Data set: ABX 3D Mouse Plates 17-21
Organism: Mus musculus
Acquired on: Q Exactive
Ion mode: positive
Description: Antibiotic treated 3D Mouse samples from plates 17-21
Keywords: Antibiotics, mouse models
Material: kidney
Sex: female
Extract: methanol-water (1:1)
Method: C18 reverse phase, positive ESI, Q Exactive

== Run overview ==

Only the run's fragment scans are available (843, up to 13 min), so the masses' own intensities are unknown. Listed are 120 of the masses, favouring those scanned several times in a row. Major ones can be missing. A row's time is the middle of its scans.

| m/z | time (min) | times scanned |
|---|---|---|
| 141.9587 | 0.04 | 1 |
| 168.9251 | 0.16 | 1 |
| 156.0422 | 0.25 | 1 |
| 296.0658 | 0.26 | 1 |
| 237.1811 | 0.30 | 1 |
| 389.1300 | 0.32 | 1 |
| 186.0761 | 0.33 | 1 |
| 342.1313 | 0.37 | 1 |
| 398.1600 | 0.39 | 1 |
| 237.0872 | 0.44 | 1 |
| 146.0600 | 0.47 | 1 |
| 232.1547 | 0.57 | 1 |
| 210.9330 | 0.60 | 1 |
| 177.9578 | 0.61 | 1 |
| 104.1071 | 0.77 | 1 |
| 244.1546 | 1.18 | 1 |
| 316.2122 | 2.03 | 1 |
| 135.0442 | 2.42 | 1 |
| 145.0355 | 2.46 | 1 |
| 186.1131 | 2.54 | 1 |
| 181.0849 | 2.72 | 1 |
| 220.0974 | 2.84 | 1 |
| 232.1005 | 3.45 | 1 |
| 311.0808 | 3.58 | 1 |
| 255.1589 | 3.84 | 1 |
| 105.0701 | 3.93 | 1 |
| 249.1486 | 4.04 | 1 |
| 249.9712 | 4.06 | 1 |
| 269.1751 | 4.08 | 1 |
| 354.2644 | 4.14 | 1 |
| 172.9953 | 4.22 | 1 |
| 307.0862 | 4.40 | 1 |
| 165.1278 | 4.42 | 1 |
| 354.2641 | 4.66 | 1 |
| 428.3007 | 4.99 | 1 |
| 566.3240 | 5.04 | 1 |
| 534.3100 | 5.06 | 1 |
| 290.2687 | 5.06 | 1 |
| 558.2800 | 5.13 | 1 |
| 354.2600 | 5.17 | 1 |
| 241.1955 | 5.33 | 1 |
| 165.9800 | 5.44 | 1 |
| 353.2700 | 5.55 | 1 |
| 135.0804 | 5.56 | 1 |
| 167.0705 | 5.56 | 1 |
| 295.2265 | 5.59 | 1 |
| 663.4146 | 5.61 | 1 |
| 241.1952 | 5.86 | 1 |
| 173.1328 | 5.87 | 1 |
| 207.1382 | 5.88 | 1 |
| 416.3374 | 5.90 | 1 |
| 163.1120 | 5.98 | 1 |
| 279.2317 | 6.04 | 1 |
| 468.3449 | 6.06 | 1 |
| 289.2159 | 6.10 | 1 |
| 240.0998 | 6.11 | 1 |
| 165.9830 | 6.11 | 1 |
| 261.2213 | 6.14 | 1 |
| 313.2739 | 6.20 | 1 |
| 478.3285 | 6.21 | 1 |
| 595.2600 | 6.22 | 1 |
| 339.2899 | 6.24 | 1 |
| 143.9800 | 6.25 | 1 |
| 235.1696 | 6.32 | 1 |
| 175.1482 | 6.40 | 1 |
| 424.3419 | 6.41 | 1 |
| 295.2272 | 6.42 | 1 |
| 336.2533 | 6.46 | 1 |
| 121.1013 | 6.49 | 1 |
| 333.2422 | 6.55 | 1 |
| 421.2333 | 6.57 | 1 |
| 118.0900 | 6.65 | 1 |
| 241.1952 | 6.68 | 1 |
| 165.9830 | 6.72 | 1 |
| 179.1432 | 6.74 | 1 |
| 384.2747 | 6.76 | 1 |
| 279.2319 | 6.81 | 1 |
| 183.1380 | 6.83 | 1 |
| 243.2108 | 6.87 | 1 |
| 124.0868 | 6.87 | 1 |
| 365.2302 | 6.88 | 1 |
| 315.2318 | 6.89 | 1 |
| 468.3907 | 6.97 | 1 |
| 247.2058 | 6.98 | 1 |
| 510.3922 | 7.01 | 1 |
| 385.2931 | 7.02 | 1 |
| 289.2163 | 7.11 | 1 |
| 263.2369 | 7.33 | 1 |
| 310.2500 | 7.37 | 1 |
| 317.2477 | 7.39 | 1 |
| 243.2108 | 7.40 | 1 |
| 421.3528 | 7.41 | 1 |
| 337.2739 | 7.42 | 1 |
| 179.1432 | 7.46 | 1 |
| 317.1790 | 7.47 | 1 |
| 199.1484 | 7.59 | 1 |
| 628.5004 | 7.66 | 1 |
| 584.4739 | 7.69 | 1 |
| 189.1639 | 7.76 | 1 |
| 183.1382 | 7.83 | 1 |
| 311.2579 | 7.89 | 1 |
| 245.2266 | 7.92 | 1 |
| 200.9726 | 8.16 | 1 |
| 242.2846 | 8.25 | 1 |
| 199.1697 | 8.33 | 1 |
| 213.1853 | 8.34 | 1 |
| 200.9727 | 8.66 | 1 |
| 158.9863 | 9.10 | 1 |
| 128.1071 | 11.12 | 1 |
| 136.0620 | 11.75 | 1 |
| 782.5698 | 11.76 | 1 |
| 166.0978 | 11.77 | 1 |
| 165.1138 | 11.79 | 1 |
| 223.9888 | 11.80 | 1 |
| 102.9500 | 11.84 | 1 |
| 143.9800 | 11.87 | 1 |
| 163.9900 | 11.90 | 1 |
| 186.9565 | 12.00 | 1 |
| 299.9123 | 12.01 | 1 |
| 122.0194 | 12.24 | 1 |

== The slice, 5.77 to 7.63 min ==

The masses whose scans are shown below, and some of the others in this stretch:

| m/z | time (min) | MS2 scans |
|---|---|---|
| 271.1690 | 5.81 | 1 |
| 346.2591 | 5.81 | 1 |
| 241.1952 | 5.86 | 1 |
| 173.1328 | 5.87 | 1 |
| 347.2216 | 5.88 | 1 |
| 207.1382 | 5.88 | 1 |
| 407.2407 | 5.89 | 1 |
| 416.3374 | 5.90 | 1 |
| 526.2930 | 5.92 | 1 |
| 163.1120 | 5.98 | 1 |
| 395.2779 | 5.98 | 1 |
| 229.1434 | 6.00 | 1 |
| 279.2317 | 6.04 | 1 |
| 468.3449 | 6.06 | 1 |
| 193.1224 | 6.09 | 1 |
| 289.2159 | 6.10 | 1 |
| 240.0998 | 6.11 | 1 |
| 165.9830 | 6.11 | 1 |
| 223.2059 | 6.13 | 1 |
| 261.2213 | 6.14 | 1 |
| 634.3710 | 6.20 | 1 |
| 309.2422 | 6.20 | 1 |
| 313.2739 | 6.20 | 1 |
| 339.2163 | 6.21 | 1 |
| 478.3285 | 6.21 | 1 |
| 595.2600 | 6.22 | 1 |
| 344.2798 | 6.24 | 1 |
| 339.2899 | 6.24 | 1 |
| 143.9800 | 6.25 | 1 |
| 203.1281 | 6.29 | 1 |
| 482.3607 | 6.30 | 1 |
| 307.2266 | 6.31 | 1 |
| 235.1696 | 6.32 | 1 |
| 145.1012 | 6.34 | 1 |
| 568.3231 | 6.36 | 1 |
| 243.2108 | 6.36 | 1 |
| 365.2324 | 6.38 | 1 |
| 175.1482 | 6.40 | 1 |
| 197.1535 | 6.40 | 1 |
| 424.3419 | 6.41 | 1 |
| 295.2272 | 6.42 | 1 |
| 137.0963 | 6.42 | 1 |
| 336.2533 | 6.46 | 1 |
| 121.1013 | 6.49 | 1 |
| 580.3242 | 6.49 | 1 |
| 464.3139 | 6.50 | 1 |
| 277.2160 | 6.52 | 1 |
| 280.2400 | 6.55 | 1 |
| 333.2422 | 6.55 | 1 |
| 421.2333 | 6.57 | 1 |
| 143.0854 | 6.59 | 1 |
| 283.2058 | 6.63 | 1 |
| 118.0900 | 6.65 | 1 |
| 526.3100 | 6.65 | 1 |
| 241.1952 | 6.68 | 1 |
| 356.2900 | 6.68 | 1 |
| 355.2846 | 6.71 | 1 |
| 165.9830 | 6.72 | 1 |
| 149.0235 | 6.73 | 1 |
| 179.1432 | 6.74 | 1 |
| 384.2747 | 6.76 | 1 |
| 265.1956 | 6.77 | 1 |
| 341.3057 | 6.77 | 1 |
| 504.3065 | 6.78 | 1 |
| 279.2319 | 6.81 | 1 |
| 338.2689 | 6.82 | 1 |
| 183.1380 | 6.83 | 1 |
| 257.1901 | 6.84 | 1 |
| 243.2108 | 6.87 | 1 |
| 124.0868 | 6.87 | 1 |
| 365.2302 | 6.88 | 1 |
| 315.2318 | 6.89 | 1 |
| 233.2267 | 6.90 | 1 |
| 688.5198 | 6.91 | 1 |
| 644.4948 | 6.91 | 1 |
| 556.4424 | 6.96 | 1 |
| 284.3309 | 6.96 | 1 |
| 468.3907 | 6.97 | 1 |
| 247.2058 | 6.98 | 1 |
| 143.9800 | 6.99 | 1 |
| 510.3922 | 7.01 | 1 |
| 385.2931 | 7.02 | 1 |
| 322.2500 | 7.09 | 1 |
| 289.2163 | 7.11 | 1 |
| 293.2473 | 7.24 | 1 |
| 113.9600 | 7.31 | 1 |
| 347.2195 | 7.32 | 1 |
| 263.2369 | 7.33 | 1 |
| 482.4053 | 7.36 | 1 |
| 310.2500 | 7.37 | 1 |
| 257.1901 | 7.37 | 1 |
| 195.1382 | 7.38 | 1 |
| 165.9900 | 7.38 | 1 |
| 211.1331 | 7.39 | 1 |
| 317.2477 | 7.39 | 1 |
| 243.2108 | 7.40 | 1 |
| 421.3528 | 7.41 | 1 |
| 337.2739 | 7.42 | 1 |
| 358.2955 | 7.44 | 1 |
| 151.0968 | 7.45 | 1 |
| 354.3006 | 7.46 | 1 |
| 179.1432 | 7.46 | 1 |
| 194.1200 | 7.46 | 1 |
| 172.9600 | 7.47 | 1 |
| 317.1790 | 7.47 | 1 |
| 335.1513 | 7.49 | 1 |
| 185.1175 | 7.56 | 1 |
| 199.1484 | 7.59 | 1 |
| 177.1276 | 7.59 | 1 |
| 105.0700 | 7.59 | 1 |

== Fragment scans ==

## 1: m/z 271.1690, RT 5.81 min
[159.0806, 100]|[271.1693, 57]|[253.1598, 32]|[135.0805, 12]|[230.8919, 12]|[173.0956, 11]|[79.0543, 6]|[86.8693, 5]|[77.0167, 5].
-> The ion is C18H23O2+. Confidence 0.99.
Peaks: 79.0543 C6H7+; 135.0805 C9H11O+; 159.0806 C11H11O+; 173.0956 C12H13O+; 253.1598 C18H21O+; 271.1693 C18H23O2+ (precursor)

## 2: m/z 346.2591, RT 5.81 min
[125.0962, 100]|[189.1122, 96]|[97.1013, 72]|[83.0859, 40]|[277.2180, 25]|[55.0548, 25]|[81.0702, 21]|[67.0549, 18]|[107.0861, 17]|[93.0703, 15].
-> The ion is C18H36NO5+. Confidence 0.91.
Peaks: 55.0548 C4H7+; 67.0549 C5H7+; 81.0702 C6H9+; 83.0859 C6H11+; 93.0703 C7H9+; 97.1013 C7H13+; 107.0861 C8H11+; 125.0962 C8H13O+; 189.1122 C9H17O4+

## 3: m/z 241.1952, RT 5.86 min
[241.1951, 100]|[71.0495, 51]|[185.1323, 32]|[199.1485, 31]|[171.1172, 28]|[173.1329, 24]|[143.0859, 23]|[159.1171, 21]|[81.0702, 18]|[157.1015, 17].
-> Best ion formula, uncertain: C18H25+. Confidence 0.80.
Peaks: 81.0702 C6H9+; 143.0859 C11H11+; 157.1015 C12H13+; 159.1171 C12H15+; 171.1172 C13H15+; 173.1329 C13H17+; 185.1323 C14H17+; 199.1485 C15H19+; 241.1951 C18H25+ (precursor)

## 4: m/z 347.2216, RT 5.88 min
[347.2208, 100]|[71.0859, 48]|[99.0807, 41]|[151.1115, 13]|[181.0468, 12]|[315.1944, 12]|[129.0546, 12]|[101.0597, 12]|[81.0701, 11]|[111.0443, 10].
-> The ion is C21H31O4+. Confidence 0.99.
Peaks: 71.0859 C5H11+; 81.0701 C6H9+; 99.0807 C6H11O+; 101.0597 C5H9O2+; 111.0443 C6H7O2+; 129.0546 C6H9O3+; 151.1115 C10H15O+; 347.2208 C21H31O4+ (precursor)

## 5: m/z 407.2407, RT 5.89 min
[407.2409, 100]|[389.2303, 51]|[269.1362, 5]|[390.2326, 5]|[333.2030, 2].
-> Likely formula C21H36O6 ([M+Na]+, ion C21H36NaO6+). Confidence 0.98.
Peaks: 269.1362 C12H22NaO5+; 333.2030 C18H30NaO4+; 389.2303 C21H34NaO5+; 407.2409 C21H36NaO6+ (precursor)

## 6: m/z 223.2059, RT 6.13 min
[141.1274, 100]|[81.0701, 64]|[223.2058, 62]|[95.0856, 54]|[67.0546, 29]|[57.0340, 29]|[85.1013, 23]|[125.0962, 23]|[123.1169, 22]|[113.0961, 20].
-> The ion is C15H27O+. Confidence 1.00.
Peaks: 57.0340 C3H5O+; 67.0546 C5H7+; 81.0701 C6H9+; 85.1013 C6H13+; 95.0856 C7H11+; 113.0961 C7H13O+; 123.1169 C9H15+; 125.0962 C8H13O+; 141.1274 C9H17O+; 223.2058 C15H27O+ (precursor)

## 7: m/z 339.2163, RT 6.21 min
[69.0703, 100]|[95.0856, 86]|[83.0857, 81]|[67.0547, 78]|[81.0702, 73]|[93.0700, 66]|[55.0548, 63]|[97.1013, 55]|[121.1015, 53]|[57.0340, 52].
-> The ion is C19H31O5+. Confidence 0.99.
Peaks: 55.0548 C4H7+; 57.0340 C3H5O+; 67.0547 C5H7+; 69.0703 C5H9+; 81.0702 C6H9+; 83.0857 C6H11+; 93.0700 C7H9+; 95.0856 C7H11+; 97.1013 C7H13+; 121.1015 C9H13+

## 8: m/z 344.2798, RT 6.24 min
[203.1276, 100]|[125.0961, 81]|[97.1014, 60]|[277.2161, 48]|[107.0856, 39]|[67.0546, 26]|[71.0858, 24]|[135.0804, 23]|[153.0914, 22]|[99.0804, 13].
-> Best ion formula, uncertain: C19H38NO4+. Confidence 0.75.
Peaks: 67.0546 C5H7+; 71.0858 C5H11+; 97.1014 C7H13+; 99.0804 C6H11O+; 107.0856 C8H11+; 125.0961 C8H13O+; 135.0804 C9H11O+; 153.0914 C9H13O2+; 203.1276 C10H19O4+; 277.2161 C18H29O2+

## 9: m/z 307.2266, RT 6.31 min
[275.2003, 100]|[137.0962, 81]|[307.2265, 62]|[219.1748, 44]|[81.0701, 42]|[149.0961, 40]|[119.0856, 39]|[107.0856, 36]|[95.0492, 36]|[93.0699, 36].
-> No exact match. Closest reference: FA 18:3;O2 ([M+H-H2O]+ 293.2111), shifted by +14.0157 (+CH2). 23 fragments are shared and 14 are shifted. Ion formula C19H31O3+. Probably one more CH2 (methylated form or homolog); the site is not known. Treat the relationship as a lead only.
Peaks: 81.0701 C6H9+; 93.0699 C7H9+; 95.0492 C6H7O+; 107.0856 C8H11+; 119.0856 C9H11+; 137.0962 C9H13O+; 149.0961 C10H13O+; 275.2003 C18H27O2+; 307.2265 C19H31O3+ (precursor)

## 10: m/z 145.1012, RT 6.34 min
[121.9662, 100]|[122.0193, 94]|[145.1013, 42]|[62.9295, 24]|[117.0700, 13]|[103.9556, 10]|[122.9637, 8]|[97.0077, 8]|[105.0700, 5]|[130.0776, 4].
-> Best ion formula, uncertain: C11H13+. Possibly formed in the source. Much of the strong signal is not assigned to this ion.

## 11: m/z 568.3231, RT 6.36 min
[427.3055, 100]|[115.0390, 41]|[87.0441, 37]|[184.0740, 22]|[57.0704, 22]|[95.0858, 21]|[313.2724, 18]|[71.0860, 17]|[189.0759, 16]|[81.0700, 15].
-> The ion is C26H51NO10P+. Confidence 1.00.
Peaks: 57.0704 C4H9+; 71.0860 C5H11+; 81.0700 C6H9+; 87.0441 C4H7O2+; 95.0858 C7H11+; 115.0390 C5H7O3+; 184.0740 C5H15NO4P+; 189.0759 C8H13O5+; 427.3055 C24H43O6+

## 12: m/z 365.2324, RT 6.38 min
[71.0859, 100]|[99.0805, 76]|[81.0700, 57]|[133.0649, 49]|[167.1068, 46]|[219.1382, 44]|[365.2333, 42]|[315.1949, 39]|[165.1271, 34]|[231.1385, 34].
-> The ion is C21H33O5+. Confidence 0.99.
Peaks: 71.0859 C5H11+; 81.0700 C6H9+; 99.0805 C6H11O+; 133.0649 C9H9O+; 165.1271 C11H17O+; 167.1068 C10H15O2+; 219.1382 C14H19O2+; 231.1385 C15H19O2+; 315.1949 C20H27O3+; 365.2333 C21H33O5+ (precursor)

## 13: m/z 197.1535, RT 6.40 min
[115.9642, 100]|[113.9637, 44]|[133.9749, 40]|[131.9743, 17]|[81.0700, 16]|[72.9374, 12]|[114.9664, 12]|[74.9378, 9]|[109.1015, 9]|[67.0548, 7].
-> Best ion formula, uncertain: C12H21O2+. Much of the strong signal is not assigned to this ion.

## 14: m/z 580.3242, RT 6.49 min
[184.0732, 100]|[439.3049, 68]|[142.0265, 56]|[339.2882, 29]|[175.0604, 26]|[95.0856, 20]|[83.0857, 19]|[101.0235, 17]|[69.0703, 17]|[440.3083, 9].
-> The ion is C27H51NO10P+. Confidence 0.99.
Peaks: 69.0703 C5H9+; 83.0857 C6H11+; 95.0856 C7H11+; 101.0235 C4H5O3+; 142.0265 C2H9NO4P+; 175.0604 C7H11O5+; 184.0732 C5H15NO4P+; 439.3049 C25H43O6+

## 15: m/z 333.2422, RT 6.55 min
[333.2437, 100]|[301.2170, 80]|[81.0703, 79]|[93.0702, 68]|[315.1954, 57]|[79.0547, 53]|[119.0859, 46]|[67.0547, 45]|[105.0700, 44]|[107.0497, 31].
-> The ion is C21H33O3+. Confidence 1.00.
Peaks: 67.0547 C5H7+; 79.0547 C6H7+; 81.0703 C6H9+; 93.0702 C7H9+; 105.0700 C8H9+; 107.0497 C7H7O+; 119.0859 C9H11+; 301.2170 C20H29O2+; 333.2437 C21H33O3+ (precursor)

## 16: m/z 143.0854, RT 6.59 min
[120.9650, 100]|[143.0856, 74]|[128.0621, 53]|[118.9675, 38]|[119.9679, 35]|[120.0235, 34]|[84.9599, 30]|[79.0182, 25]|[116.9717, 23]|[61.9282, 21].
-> Best ion formula, uncertain: C11H11+. Possibly formed in the source. Much of the strong signal is not assigned to this ion.

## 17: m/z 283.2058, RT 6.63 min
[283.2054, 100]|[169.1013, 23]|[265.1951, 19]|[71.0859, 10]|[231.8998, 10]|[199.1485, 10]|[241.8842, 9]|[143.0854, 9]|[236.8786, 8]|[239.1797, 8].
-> The ion is C20H27O+. Confidence 0.98.
Peaks: 71.0859 C5H11+; 143.0854 C11H11+; 169.1013 C13H13+; 199.1485 C15H19+; 239.1797 C18H23+; 265.1951 C20H25+; 283.2054 C20H27O+ (precursor)

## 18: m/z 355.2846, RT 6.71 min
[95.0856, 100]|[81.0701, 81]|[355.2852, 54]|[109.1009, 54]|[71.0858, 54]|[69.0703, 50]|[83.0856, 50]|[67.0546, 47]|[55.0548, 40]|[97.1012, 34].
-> The ion is C21H39O4+. Confidence 1.00.
Peaks: 55.0548 C4H7+; 67.0546 C5H7+; 69.0703 C5H9+; 71.0858 C5H11+; 81.0701 C6H9+; 83.0856 C6H11+; 95.0856 C7H11+; 97.1012 C7H13+; 109.1009 C8H13+; 355.2852 C21H39O4+ (precursor)

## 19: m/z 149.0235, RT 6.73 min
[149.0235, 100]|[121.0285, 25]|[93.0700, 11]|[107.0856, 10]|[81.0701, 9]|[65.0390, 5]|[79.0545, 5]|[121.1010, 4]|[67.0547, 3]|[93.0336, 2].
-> The ion is C8H5O3+.

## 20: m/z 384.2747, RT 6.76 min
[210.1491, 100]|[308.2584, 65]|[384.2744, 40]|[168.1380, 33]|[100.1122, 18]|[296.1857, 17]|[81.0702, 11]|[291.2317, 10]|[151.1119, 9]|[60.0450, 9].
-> The ion is C21H38NO5+. Confidence 0.96.
Peaks: 60.0450 C2H6NO+; 81.0702 C6H9+; 100.1122 C6H14N+; 151.1119 C10H15O+; 168.1380 C10H18NO+; 210.1491 C12H20NO2+; 291.2317 C19H31O2+; 296.1857 C16H26NO4+; 308.2584 C19H34NO2+; 384.2744 C21H38NO5+ (precursor)

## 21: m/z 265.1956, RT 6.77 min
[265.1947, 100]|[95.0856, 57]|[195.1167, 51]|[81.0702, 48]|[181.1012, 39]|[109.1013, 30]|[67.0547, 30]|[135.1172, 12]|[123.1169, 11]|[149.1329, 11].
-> The ion is C20H25+. Confidence 1.00.
Peaks: 67.0547 C5H7+; 81.0702 C6H9+; 95.0856 C7H11+; 109.1013 C8H13+; 123.1169 C9H15+; 135.1172 C10H15+; 149.1329 C11H17+; 181.1012 C14H13+; 195.1167 C15H15+; 265.1947 C20H25+ (precursor)

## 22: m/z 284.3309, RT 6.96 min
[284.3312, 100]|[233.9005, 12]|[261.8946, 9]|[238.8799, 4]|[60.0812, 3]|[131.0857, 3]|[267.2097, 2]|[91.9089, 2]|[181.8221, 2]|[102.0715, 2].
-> Best ion formula, uncertain: C19H42N+. This spectrum alone may not be enough to confirm it.

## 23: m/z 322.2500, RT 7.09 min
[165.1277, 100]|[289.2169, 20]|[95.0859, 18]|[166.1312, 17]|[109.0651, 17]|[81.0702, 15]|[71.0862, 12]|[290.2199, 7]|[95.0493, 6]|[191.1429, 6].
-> Small ions: 165.1277 C11H17O+, 109.0651 C7H9O+, 95.0859 C7H11+, 95.0493 C6H7O+, 81.0702 C6H9+, 71.0862 C5H11+. Tentative formulas, best first: C16H37NO3P+ 0.26.

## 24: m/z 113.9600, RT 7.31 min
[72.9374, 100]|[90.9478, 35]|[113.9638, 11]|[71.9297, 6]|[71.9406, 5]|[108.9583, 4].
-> Reads as inorganic or metal-containing ion. Confidence 0.80.

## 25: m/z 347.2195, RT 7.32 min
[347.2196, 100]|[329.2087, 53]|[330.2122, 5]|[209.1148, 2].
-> Likely formula C19H32O4 ([M+Na]+, ion C19H32NaO4+). Confidence 0.81.
Peaks: 329.2087 C19H30NaO3+; 347.2196 C19H32NaO4+ (precursor)

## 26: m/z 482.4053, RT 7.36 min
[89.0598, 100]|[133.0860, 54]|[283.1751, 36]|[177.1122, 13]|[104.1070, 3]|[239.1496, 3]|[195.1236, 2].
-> Likely formula C25H52O7 ([M+NH4]+, ion C25H56NO7+). Confidence 0.89. Class: Organooxygen compounds.
Peaks: 283.1751 C12H27O7+
Chance of each structure for C25H52O7 [M+NH4]+: CCCCCCCCCCCCCOCCOCCOCCOCCOCCOCCO: 0.27; CCCCCCCCCCCC(C)OCCOCCOCCOCCOCCOCCO (in silico): 0.08; not listed: 0.65

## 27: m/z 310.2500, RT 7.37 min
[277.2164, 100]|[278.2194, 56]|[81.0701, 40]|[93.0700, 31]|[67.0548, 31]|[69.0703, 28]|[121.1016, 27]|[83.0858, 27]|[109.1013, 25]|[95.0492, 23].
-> Small ions: 121.1016 C9H13+, 109.1013 C8H13+, 95.0492 C6H7O+, 93.0700 C7H9+, 83.0858 C6H11+, 81.0701 C6H9+, 69.0703 C5H9+, 67.0548 C5H7+.

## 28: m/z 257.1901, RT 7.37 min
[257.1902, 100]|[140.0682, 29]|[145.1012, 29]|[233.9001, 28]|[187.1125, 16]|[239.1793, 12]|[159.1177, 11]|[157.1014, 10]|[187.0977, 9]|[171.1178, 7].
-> Likely formula C18H24O ([M+H]+, ion C18H25O+).

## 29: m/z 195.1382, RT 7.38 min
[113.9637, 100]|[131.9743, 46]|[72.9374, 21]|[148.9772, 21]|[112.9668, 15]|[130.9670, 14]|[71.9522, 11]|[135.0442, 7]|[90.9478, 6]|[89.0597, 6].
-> Likely formula C12H18O2 ([M+H]+, ion C12H19O2+). Much of the strong signal is not assigned to this ion.

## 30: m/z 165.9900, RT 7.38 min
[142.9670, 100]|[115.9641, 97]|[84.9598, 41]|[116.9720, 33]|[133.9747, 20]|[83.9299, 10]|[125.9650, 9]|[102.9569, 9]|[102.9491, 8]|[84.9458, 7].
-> Reads as inorganic or metal-containing ion. Confidence 0.80.

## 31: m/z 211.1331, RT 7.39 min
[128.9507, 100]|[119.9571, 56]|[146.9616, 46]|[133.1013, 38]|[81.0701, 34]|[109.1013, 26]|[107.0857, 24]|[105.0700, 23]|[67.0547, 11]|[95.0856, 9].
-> The ion is C12H19O3+. Much of the strong signal is not assigned to this ion.

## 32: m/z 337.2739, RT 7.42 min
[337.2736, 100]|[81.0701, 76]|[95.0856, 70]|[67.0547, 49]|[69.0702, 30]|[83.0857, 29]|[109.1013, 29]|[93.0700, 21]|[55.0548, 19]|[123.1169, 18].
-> A weak lead: MG 18:2, C21H38O4, [M+H-H2O]+. Confidence 0.70.
Peaks: 55.0548 C4H7+; 67.0547 C5H7+; 69.0702 C5H9+; 81.0701 C6H9+; 83.0857 C6H11+; 93.0700 C7H9+; 95.0856 C7H11+; 109.1013 C8H13+; 123.1169 C9H15+; 337.2736 C21H37O3+ (precursor)

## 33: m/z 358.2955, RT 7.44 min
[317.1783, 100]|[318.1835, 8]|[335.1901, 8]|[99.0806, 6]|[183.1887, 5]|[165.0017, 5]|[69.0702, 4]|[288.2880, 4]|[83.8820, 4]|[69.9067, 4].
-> Best ion formula, uncertain: C20H40NO4+. This ion alone may not settle the call. Much of the strong signal is not assigned to this ion.

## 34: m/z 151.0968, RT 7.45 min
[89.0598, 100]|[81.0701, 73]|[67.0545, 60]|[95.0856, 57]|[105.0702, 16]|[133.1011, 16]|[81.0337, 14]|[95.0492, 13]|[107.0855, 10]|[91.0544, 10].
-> Likely Triethylene glycol, OCCOCCOCCO (C6H14O4, [M+H]+).

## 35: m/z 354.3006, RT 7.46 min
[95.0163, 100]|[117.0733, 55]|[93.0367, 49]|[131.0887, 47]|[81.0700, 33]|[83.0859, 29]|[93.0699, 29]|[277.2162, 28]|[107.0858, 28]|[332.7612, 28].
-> Best ion formula, uncertain: C21H40NO3+. Much of the strong signal is not assigned to this ion.

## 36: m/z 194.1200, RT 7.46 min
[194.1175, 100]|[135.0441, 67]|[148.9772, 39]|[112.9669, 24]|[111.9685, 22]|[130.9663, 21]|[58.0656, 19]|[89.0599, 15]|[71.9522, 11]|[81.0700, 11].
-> Likely formula C11H15NO2 ([M+H]+, ion C11H16NO2+).

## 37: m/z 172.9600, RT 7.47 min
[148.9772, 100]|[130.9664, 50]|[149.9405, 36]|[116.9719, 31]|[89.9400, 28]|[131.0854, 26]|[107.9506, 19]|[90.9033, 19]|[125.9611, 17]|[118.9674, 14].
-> Reads as inorganic or metal-containing ion. Confidence 0.80.

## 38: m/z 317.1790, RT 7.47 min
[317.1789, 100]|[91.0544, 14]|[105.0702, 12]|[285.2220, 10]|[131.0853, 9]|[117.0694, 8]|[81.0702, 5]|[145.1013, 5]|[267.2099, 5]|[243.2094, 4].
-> Small ions: 145.1013 C11H13+, 131.0853 C10H11+, 117.0694 C9H9+, 105.0702 C8H9+, 91.0544 C7H7+, 81.0702 C6H9+.

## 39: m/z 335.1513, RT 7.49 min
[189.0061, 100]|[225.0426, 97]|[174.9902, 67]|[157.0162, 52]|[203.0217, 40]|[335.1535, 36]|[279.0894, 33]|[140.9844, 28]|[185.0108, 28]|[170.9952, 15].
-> Reads as nickel adduct ion (NiC16H27N3O+). A better scan would help confirm this. Confidence 0.71.

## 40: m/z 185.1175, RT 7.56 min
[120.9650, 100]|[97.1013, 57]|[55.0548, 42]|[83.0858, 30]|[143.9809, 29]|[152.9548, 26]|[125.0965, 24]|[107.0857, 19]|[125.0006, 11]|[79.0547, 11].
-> The ion is C10H17O3+. Confidence 1.00.
Peaks: 55.0548 C4H7+; 79.0547 C6H7+; 83.0858 C6H11+; 97.1013 C7H13+; 107.0857 C8H11+; 125.0965 C8H13O+

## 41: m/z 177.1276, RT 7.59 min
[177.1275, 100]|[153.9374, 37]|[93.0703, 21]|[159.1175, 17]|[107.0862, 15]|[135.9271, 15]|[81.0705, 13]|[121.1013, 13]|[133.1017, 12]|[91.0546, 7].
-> The ion is C12H17O+. Confidence 1.00.
Peaks: 81.0705 C6H9+; 91.0546 C7H7+; 93.0703 C7H9+; 107.0862 C8H11+; 121.1013 C9H13+; 133.1017 C10H13+; 159.1175 C12H15+; 177.1275 C12H17O+ (precursor)

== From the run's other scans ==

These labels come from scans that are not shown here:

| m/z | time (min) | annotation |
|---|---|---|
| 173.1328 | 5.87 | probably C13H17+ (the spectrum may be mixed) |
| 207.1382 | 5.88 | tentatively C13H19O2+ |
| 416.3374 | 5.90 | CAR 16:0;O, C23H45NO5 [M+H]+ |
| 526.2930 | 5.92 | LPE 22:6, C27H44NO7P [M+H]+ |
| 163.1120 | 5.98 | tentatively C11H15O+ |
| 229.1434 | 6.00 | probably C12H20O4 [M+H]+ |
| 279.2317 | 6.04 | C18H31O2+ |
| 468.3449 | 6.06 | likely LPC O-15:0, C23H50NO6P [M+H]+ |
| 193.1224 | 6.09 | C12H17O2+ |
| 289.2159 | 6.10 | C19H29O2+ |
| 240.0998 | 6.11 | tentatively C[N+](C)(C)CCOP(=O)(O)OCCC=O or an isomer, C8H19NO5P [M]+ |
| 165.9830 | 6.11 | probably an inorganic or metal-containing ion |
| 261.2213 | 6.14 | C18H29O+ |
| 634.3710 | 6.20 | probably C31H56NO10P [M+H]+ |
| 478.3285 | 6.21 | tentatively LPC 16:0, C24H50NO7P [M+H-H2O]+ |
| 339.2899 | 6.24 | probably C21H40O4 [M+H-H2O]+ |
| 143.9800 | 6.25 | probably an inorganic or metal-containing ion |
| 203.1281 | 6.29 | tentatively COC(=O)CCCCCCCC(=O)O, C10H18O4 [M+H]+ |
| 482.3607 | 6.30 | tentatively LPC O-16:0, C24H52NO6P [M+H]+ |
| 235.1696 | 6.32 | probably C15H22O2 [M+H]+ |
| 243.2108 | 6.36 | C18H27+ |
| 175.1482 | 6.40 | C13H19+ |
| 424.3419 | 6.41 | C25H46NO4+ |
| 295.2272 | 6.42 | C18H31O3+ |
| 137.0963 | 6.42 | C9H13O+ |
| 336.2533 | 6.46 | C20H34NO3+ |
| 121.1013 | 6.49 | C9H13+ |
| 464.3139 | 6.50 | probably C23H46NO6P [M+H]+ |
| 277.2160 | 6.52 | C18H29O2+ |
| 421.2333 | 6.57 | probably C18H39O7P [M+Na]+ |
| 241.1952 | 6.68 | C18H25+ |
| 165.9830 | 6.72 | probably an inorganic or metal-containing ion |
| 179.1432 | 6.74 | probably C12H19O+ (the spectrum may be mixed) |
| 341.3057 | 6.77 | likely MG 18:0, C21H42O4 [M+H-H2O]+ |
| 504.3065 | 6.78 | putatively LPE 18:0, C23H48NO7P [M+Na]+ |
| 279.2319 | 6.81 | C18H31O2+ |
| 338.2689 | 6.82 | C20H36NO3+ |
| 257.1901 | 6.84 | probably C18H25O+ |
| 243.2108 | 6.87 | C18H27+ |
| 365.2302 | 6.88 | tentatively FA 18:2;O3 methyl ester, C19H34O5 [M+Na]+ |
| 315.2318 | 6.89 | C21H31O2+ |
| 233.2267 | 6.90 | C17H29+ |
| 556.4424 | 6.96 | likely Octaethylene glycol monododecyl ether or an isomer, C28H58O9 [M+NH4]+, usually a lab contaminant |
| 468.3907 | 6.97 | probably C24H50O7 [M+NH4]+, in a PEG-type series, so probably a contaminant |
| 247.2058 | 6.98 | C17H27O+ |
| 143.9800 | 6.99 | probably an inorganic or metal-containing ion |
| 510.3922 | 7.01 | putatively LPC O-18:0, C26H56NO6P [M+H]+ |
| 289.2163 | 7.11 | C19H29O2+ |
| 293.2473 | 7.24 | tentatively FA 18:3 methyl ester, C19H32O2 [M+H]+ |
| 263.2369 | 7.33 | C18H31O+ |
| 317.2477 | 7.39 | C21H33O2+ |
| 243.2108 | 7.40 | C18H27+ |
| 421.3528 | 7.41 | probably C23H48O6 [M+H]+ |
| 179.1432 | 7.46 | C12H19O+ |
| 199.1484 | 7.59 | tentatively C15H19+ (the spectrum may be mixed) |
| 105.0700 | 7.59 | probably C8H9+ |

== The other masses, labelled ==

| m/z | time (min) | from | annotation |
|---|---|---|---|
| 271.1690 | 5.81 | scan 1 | C18H23O2+ |
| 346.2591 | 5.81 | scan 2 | C18H36NO5+ |
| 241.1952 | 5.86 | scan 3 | tentatively C18H25+ |
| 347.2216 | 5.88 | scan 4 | C21H31O4+ |
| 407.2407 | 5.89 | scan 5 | probably C21H36O6 [M+Na]+ |
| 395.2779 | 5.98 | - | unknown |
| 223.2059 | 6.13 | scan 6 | C15H27O+ |
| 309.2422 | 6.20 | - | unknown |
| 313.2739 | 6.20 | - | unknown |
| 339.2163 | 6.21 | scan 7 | C19H31O5+ |
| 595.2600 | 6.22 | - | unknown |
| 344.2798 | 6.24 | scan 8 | tentatively C19H38NO4+ |
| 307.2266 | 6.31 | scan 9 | C19H31O3+ |
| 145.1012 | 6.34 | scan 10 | tentatively C11H13+ (the spectrum may be mixed) |
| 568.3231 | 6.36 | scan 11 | C26H51NO10P+ |
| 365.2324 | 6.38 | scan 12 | C21H33O5+ |
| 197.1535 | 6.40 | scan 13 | tentatively C12H21O2+ (the spectrum may be mixed) |
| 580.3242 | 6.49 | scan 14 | C27H51NO10P+ |
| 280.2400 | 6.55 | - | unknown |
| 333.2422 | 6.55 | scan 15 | C21H33O3+ |
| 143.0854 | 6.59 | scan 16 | tentatively C11H11+ (the spectrum may be mixed) |
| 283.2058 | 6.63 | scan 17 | C20H27O+ |
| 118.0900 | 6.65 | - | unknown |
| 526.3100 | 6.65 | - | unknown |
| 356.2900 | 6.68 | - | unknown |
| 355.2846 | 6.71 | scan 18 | C21H39O4+ |
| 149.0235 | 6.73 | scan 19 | probably C8H5O3+ |
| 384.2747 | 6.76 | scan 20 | C21H38NO5+ |
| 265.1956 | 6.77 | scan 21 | C20H25+ |
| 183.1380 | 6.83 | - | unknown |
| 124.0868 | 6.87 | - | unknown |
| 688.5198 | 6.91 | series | likely an ethoxylated polymer, one of a series with steps of C2H4O |
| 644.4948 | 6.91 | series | likely an ethoxylated polymer, one of a series with steps of C2H4O |
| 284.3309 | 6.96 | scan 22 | tentatively C19H42N+ |
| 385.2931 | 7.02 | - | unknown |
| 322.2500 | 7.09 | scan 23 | unknown |
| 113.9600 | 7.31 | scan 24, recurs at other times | probably an inorganic or metal-containing ion (perhaps background, or a peak's tail) |
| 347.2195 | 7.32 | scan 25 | probably C19H32O4 [M+Na]+ |
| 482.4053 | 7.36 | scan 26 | probably C25H52O7 [M+NH4]+ |
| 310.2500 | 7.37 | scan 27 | unknown |
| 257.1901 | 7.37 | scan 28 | probably C18H24O [M+H]+ |
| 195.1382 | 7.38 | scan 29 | probably C12H18O2 [M+H]+ (the spectrum may be mixed) |
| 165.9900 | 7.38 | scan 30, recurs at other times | probably an inorganic or metal-containing ion (perhaps background, or a peak's tail) |
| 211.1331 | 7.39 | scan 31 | probably C12H19O3+ (the spectrum may be mixed) |
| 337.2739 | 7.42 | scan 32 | tentatively MG 18:2, C21H38O4 [M+H-H2O]+ |
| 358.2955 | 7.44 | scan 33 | tentatively C20H40NO4+ (the spectrum may be mixed) |
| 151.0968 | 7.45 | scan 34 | likely Triethylene glycol, C6H14O4 [M+H]+, usually a lab contaminant |
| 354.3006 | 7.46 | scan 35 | tentatively C21H40NO3+ (the spectrum may be mixed) |
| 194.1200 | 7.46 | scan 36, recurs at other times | probably C11H15NO2 [M+H]+ (perhaps background, or a peak's tail) |
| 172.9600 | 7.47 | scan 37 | probably an inorganic or metal-containing ion |
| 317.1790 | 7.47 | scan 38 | unknown |
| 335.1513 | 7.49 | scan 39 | probably a nickel adduct ion |
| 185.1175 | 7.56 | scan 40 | C10H17O3+ |
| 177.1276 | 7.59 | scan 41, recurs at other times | C12H17O+ (perhaps background, or a peak's tail) |